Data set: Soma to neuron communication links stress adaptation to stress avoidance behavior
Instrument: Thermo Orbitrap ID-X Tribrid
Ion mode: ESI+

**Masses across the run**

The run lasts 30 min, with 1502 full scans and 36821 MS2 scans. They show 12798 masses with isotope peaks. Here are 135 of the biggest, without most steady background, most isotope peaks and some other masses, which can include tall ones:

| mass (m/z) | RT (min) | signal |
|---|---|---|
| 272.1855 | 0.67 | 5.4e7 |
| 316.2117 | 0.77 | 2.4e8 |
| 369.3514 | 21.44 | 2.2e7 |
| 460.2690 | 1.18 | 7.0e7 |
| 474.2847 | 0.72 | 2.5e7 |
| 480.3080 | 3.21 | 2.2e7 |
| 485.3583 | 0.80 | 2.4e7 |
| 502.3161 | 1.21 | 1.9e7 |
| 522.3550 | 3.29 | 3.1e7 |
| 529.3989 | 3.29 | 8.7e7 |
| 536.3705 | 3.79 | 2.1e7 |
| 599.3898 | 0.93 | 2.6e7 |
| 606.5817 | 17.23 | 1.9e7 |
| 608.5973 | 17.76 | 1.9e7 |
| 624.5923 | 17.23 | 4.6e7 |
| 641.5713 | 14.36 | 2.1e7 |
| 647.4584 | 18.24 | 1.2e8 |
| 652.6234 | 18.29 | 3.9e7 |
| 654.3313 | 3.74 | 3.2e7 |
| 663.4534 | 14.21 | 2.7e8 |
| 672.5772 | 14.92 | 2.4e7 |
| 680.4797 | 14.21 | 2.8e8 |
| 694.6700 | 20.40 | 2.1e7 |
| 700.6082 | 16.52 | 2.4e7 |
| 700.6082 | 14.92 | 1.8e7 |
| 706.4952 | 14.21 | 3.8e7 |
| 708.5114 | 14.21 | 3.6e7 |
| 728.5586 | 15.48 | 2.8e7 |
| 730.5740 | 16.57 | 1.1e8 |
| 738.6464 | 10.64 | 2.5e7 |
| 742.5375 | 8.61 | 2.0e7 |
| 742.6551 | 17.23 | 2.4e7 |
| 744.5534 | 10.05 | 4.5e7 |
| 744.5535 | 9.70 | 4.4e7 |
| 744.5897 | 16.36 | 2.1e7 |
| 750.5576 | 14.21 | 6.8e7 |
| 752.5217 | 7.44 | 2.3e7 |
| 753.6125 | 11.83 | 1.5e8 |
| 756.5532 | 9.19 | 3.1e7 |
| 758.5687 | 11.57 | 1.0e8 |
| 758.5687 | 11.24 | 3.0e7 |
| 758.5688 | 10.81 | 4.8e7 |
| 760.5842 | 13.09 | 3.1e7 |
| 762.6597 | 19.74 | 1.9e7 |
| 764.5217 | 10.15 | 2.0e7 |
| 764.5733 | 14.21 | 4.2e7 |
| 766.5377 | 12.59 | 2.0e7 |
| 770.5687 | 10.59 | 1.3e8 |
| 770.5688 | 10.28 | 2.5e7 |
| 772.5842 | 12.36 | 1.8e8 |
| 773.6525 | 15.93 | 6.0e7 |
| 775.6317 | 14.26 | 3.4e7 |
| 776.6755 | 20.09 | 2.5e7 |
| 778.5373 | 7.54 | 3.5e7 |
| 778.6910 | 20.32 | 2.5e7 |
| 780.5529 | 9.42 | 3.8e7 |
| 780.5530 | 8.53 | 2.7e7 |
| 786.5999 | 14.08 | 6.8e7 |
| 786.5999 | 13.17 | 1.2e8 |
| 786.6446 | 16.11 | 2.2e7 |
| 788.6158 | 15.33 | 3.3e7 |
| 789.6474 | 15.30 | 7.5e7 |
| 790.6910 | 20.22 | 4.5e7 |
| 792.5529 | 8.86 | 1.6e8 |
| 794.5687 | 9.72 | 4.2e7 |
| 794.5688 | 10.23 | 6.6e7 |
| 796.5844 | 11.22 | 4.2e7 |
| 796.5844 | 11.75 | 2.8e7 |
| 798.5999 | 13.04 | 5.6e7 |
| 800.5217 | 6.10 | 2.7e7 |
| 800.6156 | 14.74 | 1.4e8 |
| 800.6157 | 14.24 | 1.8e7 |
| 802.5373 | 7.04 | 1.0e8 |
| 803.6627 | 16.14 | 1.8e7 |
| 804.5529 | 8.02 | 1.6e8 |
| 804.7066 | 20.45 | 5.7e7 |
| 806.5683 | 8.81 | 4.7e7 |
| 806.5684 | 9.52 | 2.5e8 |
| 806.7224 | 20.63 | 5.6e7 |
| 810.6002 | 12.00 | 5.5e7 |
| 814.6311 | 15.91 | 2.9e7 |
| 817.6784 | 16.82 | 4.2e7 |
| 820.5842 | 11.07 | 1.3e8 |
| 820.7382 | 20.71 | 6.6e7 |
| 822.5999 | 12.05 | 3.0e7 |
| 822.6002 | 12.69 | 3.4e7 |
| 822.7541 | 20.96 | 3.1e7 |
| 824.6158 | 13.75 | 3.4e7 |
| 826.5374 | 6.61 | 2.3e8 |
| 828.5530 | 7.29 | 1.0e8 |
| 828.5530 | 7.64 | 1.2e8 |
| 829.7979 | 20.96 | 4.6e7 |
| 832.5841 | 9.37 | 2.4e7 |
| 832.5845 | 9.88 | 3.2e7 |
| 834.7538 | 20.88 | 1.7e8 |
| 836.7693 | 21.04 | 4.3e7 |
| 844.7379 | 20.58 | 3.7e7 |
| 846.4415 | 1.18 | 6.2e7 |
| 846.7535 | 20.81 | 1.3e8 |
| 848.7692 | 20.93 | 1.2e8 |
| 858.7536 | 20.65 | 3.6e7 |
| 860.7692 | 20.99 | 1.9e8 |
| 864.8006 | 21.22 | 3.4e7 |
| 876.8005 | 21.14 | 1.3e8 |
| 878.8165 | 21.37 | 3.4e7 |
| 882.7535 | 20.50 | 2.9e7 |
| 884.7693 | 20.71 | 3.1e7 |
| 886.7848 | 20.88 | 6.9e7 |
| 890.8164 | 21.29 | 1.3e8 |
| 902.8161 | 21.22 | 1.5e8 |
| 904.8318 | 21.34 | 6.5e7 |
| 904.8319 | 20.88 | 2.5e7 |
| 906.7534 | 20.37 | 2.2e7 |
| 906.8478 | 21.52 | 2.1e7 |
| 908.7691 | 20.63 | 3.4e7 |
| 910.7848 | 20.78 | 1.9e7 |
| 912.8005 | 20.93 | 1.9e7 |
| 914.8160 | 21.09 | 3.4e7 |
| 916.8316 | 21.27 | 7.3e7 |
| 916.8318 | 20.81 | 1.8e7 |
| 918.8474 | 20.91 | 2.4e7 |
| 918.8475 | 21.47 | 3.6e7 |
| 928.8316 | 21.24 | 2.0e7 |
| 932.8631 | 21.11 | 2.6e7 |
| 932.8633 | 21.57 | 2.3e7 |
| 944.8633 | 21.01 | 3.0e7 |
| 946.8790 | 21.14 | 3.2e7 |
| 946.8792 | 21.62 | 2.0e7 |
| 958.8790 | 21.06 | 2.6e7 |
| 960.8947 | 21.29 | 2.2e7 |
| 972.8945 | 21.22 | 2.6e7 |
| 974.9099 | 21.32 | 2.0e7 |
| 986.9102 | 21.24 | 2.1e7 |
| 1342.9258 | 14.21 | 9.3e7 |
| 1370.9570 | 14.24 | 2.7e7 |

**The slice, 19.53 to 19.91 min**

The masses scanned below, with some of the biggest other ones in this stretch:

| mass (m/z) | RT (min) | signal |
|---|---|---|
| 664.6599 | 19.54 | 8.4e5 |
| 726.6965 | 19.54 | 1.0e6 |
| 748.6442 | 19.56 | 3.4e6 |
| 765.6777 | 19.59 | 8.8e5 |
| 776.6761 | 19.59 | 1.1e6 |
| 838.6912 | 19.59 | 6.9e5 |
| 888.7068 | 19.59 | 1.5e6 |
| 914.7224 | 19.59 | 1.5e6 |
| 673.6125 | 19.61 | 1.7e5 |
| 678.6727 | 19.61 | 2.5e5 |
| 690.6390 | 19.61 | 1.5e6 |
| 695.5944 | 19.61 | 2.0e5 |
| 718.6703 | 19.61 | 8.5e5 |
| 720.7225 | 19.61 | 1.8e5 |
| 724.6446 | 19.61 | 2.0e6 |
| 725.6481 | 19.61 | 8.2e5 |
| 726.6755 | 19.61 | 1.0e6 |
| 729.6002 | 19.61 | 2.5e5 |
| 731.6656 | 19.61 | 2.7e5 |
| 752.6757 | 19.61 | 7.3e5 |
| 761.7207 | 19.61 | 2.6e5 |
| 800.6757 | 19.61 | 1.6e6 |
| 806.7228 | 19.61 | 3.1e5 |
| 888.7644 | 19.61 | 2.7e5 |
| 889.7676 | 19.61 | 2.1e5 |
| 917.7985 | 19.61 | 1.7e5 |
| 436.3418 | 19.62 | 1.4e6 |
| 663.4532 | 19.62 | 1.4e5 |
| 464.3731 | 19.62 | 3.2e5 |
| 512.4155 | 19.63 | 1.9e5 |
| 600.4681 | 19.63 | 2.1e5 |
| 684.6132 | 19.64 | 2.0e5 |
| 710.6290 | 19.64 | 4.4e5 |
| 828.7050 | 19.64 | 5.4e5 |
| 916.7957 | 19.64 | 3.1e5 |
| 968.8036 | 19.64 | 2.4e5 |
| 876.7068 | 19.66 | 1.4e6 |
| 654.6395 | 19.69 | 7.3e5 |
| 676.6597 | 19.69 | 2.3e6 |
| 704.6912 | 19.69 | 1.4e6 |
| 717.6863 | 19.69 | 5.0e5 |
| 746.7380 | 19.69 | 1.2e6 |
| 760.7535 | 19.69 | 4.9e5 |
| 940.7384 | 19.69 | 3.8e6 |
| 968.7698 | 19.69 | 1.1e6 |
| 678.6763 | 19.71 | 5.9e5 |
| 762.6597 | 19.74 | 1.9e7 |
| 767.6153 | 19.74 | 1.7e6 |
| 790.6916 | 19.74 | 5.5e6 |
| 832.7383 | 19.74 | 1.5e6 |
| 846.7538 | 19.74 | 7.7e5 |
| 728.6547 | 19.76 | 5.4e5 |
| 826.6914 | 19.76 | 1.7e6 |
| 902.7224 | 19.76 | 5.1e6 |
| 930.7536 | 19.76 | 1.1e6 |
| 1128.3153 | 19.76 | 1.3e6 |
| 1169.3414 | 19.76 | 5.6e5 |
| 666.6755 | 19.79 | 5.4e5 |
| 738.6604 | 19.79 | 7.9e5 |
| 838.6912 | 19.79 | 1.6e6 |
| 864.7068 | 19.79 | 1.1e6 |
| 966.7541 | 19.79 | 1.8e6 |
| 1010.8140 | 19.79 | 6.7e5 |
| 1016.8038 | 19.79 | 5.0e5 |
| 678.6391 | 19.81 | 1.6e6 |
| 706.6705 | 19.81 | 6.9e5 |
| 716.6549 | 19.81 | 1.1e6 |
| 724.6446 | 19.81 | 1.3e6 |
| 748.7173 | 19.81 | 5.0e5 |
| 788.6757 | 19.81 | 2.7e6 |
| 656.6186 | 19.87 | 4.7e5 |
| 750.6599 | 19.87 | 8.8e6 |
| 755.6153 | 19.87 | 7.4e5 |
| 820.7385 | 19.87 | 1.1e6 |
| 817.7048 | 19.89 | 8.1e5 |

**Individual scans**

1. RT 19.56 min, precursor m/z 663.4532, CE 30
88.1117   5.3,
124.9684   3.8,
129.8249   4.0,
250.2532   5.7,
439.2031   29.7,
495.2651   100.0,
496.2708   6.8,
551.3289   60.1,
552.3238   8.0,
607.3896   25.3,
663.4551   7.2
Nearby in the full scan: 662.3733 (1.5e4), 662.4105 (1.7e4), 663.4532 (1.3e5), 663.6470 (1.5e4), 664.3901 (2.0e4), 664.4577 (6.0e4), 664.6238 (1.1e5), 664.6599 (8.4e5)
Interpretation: Likely Tris(2,4-di-tert-butylphenyl)phosphate, CC(C)(C)c1ccc(OP(=O)(Oc2ccc(C(C)(C)C)cc2C(C)(C)C)Oc2ccc(C(C)(C)C)cc2C(C)(C)C)c(C(C)(C)C)c1 (C42H63O4P, [M+H]+). Likely class: Organic phosphoric acids and derivatives.
Peak assignments:
- m/z 439.2031 C26H32O4P+
- m/z 495.2651 C30H40O4P+
- m/z 551.3289 C34H48O4P+
- m/z 607.3896 C38H56O4P+
- m/z 663.4551 C42H64O4P+ (precursor)
Possible structures for C42H63O4P [M+H]+ (probability):
- 0.82 Tris(2,4-di-tert-butylphenyl)phosphate, CC(C)(C)c1ccc(OP(=O)(Oc2ccc(C(C)(C)C)cc2C(C)(C)C)Oc2ccc(C(C)(C)C)cc2C(C)(C)C)c(C(C)(C)C)c1
- 0.18 something else

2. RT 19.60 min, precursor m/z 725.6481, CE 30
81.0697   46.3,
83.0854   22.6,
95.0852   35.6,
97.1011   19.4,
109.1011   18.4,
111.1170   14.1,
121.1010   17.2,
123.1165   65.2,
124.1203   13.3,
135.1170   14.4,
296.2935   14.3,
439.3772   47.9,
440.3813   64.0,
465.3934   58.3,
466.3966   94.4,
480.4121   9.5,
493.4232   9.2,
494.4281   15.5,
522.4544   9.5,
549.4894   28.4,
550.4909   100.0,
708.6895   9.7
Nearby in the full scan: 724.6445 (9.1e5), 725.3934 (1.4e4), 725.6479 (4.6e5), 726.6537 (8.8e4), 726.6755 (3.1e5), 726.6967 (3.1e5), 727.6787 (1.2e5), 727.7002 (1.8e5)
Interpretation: Composition C44H86NO6+; not identified further. What was isolated is the M+1 isotope of that ion.

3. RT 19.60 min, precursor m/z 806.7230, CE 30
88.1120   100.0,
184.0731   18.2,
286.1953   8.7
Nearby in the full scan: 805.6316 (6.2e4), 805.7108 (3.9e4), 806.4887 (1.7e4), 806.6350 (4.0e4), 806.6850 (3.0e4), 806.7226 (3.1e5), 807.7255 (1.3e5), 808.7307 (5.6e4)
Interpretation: Tentative composition C50H96NO6+.
Peak assignments:
- m/z 88.1120 C5H14N+

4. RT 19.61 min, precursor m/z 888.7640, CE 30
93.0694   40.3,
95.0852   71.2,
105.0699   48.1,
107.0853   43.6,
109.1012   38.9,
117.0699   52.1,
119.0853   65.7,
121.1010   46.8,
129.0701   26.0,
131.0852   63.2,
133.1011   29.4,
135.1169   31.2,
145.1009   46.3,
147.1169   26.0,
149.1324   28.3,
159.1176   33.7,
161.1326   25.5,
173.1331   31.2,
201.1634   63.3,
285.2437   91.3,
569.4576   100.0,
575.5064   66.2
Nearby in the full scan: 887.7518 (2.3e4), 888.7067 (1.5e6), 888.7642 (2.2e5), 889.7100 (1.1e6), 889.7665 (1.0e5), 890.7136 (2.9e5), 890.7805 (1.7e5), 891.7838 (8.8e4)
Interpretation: Tentative composition C55H102NO7+. The spectrum may be mixed.
Peak assignments:
- m/z 93.0694 C7H9+
- m/z 95.0852 C7H11+
- m/z 105.0699 C8H9+
- m/z 107.0853 C8H11+
- m/z 109.1012 C8H13+
- m/z 117.0699 C9H9+
- m/z 119.0853 C9H11+
- m/z 121.1010 C9H13+
- m/z 129.0701 C10H9+
- m/z 131.0852 C10H11+
- m/z 133.1011 C10H13+
- m/z 135.1169 C10H15+
- m/z 145.1009 C11H13+
- m/z 147.1169 C11H15+
- m/z 149.1324 C11H17+
- m/z 161.1326 C12H17+
- m/z 173.1331 C13H17+
- m/z 201.1634 C15H21+
- m/z 285.2437 C20H31N+•

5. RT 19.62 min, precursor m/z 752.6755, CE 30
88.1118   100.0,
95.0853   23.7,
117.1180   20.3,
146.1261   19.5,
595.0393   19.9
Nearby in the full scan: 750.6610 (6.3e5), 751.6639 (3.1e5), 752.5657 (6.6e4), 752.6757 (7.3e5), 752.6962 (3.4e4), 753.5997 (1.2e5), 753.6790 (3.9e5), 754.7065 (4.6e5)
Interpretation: Tentative composition C46H90NO6+.
Peak assignments:
- m/z 95.0853 C7H11+

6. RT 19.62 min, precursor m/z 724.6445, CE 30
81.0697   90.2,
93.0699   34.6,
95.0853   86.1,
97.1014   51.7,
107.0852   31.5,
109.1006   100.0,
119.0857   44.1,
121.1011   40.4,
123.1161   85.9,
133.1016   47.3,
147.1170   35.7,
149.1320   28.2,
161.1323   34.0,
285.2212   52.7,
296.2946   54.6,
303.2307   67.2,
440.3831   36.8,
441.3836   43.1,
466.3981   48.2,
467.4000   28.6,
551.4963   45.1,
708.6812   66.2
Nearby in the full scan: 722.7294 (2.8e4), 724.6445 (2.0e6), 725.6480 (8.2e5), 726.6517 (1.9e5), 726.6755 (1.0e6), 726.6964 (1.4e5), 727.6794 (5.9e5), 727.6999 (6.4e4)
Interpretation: Tentative composition C44H86NO6+.
Peak assignments:
- m/z 81.0697 C6H9+
- m/z 93.0699 C7H9+
- m/z 95.0853 C7H11+
- m/z 97.1014 C7H13+
- m/z 107.0852 C8H11+
- m/z 109.1006 C8H13+
- m/z 119.0857 C9H11+
- m/z 121.1011 C9H13+
- m/z 123.1161 C9H15+
- m/z 133.1016 C10H13+
- m/z 147.1170 C11H15+
- m/z 149.1320 C11H17+
- m/z 161.1323 C12H17+
- m/z 285.2212 C20H29O+
- m/z 296.2946 C19H38NO+
- m/z 303.2307 C20H31O2+

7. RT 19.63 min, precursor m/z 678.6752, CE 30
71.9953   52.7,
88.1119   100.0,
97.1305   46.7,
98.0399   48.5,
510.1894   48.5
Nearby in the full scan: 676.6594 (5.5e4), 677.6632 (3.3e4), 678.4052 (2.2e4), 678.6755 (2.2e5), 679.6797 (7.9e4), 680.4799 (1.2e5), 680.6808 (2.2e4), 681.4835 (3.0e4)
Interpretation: Composition C44H88NO3+; not identified further. This scan alone may not settle the call. Some main peaks are unassigned, so the spectrum may be mixed.

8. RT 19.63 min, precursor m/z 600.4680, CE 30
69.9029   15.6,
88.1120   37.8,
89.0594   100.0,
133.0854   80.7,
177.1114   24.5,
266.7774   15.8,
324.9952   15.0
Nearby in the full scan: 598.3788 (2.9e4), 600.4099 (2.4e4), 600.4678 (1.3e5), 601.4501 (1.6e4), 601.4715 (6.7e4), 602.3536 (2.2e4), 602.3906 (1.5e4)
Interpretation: Composition C30H66NO10+; not identified further. Likely class: Organooxygen compounds.
Peak assignments:
- m/z 89.0594 C4H9O2+
- m/z 133.0854 C6H13O3+
- m/z 177.1114 C8H17O4+

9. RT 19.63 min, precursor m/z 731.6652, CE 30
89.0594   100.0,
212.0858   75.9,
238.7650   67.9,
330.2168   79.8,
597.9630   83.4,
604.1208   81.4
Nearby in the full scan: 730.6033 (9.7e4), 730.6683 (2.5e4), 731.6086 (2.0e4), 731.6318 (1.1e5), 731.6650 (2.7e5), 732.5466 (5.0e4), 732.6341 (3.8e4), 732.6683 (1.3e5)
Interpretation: Tentative composition C46H87N2O4+. This ion alone may not settle the call.

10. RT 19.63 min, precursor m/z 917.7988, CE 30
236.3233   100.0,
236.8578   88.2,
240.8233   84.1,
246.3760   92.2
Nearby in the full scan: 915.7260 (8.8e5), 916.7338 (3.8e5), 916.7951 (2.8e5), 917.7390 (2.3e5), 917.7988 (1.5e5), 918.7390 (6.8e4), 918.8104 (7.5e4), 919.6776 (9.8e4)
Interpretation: Tentative composition C57H106NO7+. What was isolated is the M+1 isotope of that ion. The spectrum may be mixed.

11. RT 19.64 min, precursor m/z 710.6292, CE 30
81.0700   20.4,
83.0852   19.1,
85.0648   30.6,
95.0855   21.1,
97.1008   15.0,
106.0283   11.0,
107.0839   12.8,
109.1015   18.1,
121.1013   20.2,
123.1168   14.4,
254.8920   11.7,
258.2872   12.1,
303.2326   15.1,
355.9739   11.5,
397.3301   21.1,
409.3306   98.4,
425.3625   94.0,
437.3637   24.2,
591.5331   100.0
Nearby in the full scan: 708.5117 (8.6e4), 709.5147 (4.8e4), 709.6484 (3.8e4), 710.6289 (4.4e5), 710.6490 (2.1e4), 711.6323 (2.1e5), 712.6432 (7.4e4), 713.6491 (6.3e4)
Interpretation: Tentative composition C43H84NO6+.
Peak assignments:
- m/z 81.0700 C6H9+
- m/z 83.0852 C6H11+
- m/z 85.0648 C5H9O+
- m/z 95.0855 C7H11+
- m/z 97.1008 C7H13+
- m/z 109.1015 C8H13+
- m/z 121.1013 C9H13+
- m/z 123.1168 C9H15+
- m/z 397.3301 C24H45O4+
- m/z 409.3306 C25H45O4+
- m/z 425.3625 C26H49O4+
- m/z 591.5331 C38H71O4+

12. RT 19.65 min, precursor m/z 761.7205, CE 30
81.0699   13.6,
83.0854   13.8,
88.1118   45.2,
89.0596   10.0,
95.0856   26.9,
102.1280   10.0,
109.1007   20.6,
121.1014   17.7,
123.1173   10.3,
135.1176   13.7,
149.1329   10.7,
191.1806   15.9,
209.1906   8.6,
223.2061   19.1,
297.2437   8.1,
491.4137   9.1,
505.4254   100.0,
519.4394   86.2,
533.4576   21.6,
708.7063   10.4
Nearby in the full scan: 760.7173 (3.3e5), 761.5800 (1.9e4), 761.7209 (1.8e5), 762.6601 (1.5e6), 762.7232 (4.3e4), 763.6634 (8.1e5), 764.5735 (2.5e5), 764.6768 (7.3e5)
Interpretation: Fragments with one fitting formula: 109.1007 C8H13+, 95.0856 C7H11+, 89.0596 C4H9O2+, 88.1118 C5H14N+, 83.0854 C6H11+, 81.0699 C6H9+. Formula: undetermined. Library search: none.

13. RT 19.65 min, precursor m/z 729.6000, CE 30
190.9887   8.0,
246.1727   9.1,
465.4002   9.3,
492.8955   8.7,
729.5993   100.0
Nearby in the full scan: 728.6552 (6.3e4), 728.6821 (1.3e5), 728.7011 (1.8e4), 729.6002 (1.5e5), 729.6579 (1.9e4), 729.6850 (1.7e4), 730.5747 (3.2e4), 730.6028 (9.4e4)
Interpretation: Composition C44H82NaO6+; not identified further. This ion alone may not settle the call.

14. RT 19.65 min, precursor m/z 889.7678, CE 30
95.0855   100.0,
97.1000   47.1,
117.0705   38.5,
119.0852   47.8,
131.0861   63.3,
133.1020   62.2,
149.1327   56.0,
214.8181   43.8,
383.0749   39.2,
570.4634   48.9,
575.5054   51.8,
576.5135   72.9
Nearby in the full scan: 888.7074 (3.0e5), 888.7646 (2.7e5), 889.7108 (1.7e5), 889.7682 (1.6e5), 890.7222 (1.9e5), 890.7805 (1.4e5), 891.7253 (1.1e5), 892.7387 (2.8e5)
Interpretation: Tentative composition C55H102NO7+. The spectrum may be mixed.

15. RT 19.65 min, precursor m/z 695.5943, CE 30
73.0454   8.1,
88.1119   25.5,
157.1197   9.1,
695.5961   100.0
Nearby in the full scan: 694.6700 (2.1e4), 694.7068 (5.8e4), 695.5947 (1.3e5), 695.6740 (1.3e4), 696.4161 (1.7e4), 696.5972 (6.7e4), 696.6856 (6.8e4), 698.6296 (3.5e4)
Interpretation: Tentative composition C44H80NaO4+. This ion alone may not settle the call.

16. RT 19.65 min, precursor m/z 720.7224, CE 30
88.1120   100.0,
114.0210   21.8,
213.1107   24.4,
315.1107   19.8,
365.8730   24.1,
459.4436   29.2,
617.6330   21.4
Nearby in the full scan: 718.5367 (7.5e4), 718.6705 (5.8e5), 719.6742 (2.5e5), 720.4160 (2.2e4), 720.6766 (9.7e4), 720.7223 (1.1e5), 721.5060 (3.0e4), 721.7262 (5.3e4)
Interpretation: Fragments with one fitting formula: 88.1120 C5H14N+. Ranked ion formulas (unconfirmed): C47H94NO3+ 0.20. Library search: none. The spectrum may be mixed.

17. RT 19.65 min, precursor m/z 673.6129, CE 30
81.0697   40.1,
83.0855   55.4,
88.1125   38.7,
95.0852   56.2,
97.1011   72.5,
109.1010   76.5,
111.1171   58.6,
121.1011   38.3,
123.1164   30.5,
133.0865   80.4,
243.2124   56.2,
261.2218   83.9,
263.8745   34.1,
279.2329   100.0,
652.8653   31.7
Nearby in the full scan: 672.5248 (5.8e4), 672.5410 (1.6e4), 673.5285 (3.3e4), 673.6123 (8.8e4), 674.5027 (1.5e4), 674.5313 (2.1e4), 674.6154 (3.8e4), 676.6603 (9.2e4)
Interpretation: Elutes with scan 15, and together they fit one molecule, C44H80O4, as [M+Na]+ there and [M+H]+ here. That would make the ion C44H81O4+.
Peak assignments:
- m/z 81.0697 C6H9+
- m/z 83.0855 C6H11+
- m/z 95.0852 C7H11+
- m/z 97.1011 C7H13+
- m/z 109.1010 C8H13+
- m/z 111.1171 C8H15+
- m/z 121.1011 C9H13+
- m/z 123.1164 C9H15+

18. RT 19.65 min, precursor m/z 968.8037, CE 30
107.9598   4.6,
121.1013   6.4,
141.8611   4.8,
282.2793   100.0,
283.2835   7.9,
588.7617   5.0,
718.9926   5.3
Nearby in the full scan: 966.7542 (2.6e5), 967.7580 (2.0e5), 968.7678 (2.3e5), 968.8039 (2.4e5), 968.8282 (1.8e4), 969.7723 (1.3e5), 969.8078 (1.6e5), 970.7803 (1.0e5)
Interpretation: Tentative composition C57H111NO8P+. The spectrum may be mixed.
Peak assignments:
- m/z 121.1013 C9H13+
- m/z 282.2793 C18H36NO+
Possible structures for C57H110NO8P [M+H]+ (probability):
- 0.25 CCCCCCCCC=CCCCCCCCC(=O)OC(COC=CCCCCCCCCCCCCCCCC)COP(=O)(O)OCCNC(=O)CCCCCCCCCCCCCCC
- 0.04 CCCCCC=CCC=CCCCCCCCCCC(=O)OC(COCCCCCCCCCCCCCCCC)COP(=O)(O)OCCNC(=O)CCCCCCCCCCCCCCC
- 0.03 CCCCC=CCCCCCCCC(=O)OC(COCCCCCCCCCCCCC=CCCCCCCCC)COP(=O)(O)OCCNC(=O)CCCCCCCCCCCCCCC
- 0.68 something else

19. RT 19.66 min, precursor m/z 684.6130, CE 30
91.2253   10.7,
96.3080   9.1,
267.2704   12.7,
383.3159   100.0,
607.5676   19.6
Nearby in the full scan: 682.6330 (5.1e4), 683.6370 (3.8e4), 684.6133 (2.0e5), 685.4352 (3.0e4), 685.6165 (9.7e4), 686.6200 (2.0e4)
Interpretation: Ion C41H82NO6+, likely [M+NH4]+ of C41H78O6; structure open. Likely class: Glycerolipids.
Peak assignments:
- m/z 383.3159 C23H43O4+

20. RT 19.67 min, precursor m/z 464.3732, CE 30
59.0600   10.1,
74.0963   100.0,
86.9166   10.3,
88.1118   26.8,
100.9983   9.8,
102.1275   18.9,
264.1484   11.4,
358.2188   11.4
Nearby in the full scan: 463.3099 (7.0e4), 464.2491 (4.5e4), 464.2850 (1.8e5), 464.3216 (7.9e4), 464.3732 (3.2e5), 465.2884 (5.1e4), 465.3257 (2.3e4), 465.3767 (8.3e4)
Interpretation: Composition C28H50NO4+; not identified further.
Peak assignments:
- m/z 74.0963 C4H12N+
- m/z 88.1118 C5H14N+
- m/z 102.1275 C6H16N+

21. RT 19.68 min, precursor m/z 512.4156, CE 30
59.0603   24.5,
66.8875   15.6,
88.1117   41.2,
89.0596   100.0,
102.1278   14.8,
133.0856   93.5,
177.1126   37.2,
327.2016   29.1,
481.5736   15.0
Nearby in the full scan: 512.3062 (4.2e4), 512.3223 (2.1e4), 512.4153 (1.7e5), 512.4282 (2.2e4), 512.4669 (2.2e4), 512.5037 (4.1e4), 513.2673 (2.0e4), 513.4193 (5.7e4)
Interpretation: Composition C26H58NO8+; not identified further. Likely class: Organooxygen compounds.
Peak assignments:
- m/z 89.0596 C4H9O2+
- m/z 133.0856 C6H13O3+
- m/z 177.1126 C8H17O4+
- m/z 327.2016 C14H31O8+

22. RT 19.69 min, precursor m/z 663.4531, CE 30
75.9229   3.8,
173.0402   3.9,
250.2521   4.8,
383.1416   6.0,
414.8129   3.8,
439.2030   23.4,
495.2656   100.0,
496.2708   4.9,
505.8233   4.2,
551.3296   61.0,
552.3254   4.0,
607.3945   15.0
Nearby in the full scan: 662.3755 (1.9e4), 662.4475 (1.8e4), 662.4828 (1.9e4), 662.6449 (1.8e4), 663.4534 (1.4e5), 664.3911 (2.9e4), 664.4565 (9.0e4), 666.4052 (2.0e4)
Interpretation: Neutral formula C42H63O4P ([M+H]+); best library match Tris(2,4-di-tert-butylphenyl)phosphate, SMILES O(c1ccc(C(C)(C)C)cc1C(C)(C)C)P(=O)(Oc1ccc(C(C)(C)C)cc1C(C)(C)C)Oc1ccc(C(C)(C)C)cc1C(C)(C)C. Compound class: Organic acids and derivatives / Organic phosphoric acids and derivatives.
Peak assignments:
- m/z 439.2030 C26H32O4P+
- m/z 495.2656 C30H40O4P+

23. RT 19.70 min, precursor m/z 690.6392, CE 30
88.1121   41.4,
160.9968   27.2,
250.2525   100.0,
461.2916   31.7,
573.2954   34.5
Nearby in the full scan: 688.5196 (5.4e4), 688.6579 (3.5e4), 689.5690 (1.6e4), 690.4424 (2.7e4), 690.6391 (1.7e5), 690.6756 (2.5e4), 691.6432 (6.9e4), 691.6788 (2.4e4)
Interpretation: Comes out with scan 15, and together they fit one molecule, C44H80O4, as [M+Na]+ there and [M+NH4]+ here. So this ion is probably C44H84NO4+.
Peak assignments:
- m/z 88.1121 C5H14N+
- m/z 250.2525 C17H32N+

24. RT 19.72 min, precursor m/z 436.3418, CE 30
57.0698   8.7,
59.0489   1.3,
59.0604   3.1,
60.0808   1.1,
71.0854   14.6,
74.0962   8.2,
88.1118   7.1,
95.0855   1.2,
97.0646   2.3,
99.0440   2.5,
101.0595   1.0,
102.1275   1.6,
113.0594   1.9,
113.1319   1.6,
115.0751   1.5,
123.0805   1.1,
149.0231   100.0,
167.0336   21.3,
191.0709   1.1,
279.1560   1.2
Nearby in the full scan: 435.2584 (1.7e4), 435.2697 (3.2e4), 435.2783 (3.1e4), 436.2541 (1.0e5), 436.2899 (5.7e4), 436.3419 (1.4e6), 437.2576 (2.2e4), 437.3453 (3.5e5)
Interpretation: Ion C26H46NO4+, likely [M+NH4]+ of C26H42O4; structure open. Likely class: Benzene and substituted derivatives.
Peak assignments:
- m/z 57.0698 C4H9+
- m/z 71.0854 C5H11+
- m/z 149.0231 C8H5O3+
- m/z 167.0336 C8H7O4+

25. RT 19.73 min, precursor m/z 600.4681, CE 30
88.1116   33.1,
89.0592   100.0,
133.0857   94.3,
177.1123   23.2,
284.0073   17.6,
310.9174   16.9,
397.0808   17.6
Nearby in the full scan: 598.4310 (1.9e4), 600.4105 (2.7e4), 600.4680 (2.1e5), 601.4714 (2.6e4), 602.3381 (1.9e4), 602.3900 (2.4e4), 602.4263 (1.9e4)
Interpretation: Composition C30H66NO10+; not identified further. Likely class: Organooxygen compounds.
Peak assignments:
- m/z 89.0592 C4H9O2+
- m/z 133.0857 C6H13O3+
- m/z 177.1123 C8H17O4+

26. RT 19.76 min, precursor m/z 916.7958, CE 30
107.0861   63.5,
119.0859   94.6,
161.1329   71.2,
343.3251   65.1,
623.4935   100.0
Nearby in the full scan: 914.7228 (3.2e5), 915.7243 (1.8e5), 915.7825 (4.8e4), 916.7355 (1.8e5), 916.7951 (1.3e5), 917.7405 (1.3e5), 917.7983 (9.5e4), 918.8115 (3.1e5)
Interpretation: Tentative composition C57H106NO7+. This scan alone may not settle the call. The spectrum may be mixed.
Peak assignments:
- m/z 107.0861 C8H11+
- m/z 119.0859 C9H11+
- m/z 161.1329 C12H17+

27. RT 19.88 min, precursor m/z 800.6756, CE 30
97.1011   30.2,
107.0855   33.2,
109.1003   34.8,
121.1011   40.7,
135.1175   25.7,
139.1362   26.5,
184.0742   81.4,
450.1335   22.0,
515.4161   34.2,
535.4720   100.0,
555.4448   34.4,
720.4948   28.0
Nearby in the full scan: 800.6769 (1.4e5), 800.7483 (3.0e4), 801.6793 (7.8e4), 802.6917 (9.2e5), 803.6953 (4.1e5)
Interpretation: Fragments with one fitting formula: 121.1011 C9H13+, 107.0855 C8H11+, 97.1011 C7H13+. Formula: undetermined. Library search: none.

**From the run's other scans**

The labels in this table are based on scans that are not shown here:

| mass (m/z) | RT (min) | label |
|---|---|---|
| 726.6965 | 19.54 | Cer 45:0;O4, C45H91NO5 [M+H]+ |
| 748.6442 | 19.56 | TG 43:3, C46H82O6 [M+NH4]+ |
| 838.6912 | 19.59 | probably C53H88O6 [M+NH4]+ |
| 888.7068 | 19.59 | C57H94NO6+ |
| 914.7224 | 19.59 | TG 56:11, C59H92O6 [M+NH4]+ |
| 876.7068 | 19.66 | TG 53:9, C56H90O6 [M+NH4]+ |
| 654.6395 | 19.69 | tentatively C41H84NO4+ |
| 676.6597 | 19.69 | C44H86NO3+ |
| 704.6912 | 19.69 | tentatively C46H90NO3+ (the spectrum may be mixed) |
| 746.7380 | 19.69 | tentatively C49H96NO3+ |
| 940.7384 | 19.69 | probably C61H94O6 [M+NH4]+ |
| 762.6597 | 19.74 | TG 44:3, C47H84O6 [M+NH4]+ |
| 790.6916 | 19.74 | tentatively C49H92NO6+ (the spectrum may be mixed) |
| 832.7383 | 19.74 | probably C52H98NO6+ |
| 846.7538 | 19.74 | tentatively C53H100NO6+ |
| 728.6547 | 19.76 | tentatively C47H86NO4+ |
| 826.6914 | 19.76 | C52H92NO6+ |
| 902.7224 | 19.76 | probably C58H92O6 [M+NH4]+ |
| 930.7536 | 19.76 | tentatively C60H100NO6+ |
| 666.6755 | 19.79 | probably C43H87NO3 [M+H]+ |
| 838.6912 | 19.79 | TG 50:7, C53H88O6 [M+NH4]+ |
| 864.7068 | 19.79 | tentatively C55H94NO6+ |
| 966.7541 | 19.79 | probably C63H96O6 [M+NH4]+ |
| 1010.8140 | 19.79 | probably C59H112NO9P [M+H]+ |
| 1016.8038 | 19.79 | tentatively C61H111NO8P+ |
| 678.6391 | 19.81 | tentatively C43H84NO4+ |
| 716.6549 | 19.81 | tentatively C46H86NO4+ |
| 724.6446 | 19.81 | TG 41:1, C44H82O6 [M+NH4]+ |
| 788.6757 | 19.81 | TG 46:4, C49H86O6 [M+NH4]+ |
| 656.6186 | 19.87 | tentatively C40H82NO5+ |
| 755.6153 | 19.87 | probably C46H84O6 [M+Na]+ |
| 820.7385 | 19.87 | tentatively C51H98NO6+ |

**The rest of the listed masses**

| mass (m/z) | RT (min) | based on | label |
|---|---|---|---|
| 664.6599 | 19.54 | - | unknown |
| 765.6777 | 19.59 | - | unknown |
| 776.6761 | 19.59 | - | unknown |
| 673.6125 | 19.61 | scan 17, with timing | probably [M+H]+ of the molecule that gives 695.5944 (tentatively C44H80O4) |
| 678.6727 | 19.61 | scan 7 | probably C44H88NO3+ (the spectrum may be mixed) |
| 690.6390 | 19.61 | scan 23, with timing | probably [M+NH4]+ of the molecule that gives 695.5944 (tentatively C44H80O4) |
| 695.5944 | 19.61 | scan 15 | tentatively C44H80NaO4+, which with 673.6125 and 690.6390 fits [M+Na]+ of C44H80O4 |
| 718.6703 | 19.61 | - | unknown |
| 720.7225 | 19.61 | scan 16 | unknown |
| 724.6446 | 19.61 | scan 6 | tentatively C44H86NO6+ |
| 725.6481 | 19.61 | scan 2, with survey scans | probably an isotope peak of 724.6446 |
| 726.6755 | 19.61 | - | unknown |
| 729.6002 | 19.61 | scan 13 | probably C44H82NaO6+ |
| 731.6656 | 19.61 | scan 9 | tentatively C46H87N2O4+ |
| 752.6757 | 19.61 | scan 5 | tentatively C46H90NO6+ |
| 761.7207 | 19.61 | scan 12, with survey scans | probably an isotope peak of 760.7173 |
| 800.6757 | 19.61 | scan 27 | unknown |
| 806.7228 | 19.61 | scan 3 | tentatively C50H96NO6+ |
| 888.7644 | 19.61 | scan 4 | tentatively C55H102NO7+ (the spectrum may be mixed) |
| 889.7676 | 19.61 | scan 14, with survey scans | probably an isotope peak of 888.7644 |
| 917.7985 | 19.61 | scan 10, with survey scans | probably an isotope peak of 916.7957 |
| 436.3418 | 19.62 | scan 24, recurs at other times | probably C26H42O4 [M+NH4]+ (perhaps background, or a peak's tail) |
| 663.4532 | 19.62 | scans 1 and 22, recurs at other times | likely Tris(2,4-di-tert-butylphenyl)phosphate, C42H63O4P [M+H]+, usually a lab contaminant (perhaps background, or a peak's tail) |
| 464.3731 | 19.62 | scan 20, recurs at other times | C28H50NO4+ (perhaps background, or a peak's tail) |
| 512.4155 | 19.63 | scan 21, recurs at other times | C26H58NO8+ (perhaps background, or a peak's tail) |
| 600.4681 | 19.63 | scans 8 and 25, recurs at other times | C30H66NO10+ (perhaps background, or a peak's tail) |
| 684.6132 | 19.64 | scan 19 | probably C41H78O6 [M+NH4]+ |
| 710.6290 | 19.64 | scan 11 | tentatively C43H84NO6+ |
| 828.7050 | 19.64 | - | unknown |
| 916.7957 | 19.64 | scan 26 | tentatively C57H106NO7+ (the spectrum may be mixed) |
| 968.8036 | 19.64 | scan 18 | tentatively C57H111NO8P+ (the spectrum may be mixed) |
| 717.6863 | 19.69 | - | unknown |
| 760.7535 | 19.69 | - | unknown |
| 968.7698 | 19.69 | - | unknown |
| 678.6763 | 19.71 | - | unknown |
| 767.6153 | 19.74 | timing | probably [M+Na]+ of the molecule that gives 762.6597 (TG 44:3) |
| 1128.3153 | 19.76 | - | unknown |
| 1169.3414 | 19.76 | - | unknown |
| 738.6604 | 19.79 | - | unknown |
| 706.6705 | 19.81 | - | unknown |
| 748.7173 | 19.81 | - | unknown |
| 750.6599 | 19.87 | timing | probably [M+NH4]+ of the molecule that gives 755.6153 (C46H84O6) |
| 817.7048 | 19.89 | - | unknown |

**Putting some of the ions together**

- At 19.61 min, 3 masses probably come from one molecule, C44H80O4: 695.5944 [M+Na]+, 673.6125 [M+H]+ and 690.6390 [M+NH4]+.
- At 19.74 min, 2 masses probably come from one molecule, TG 44:3 (C47H84O6): 762.6597 [M+NH4]+ and 767.6153 [M+Na]+.
- At 19.87 min, 2 masses probably come from one molecule, C46H84O6: 755.6153 [M+Na]+ and 750.6599 [M+NH4]+.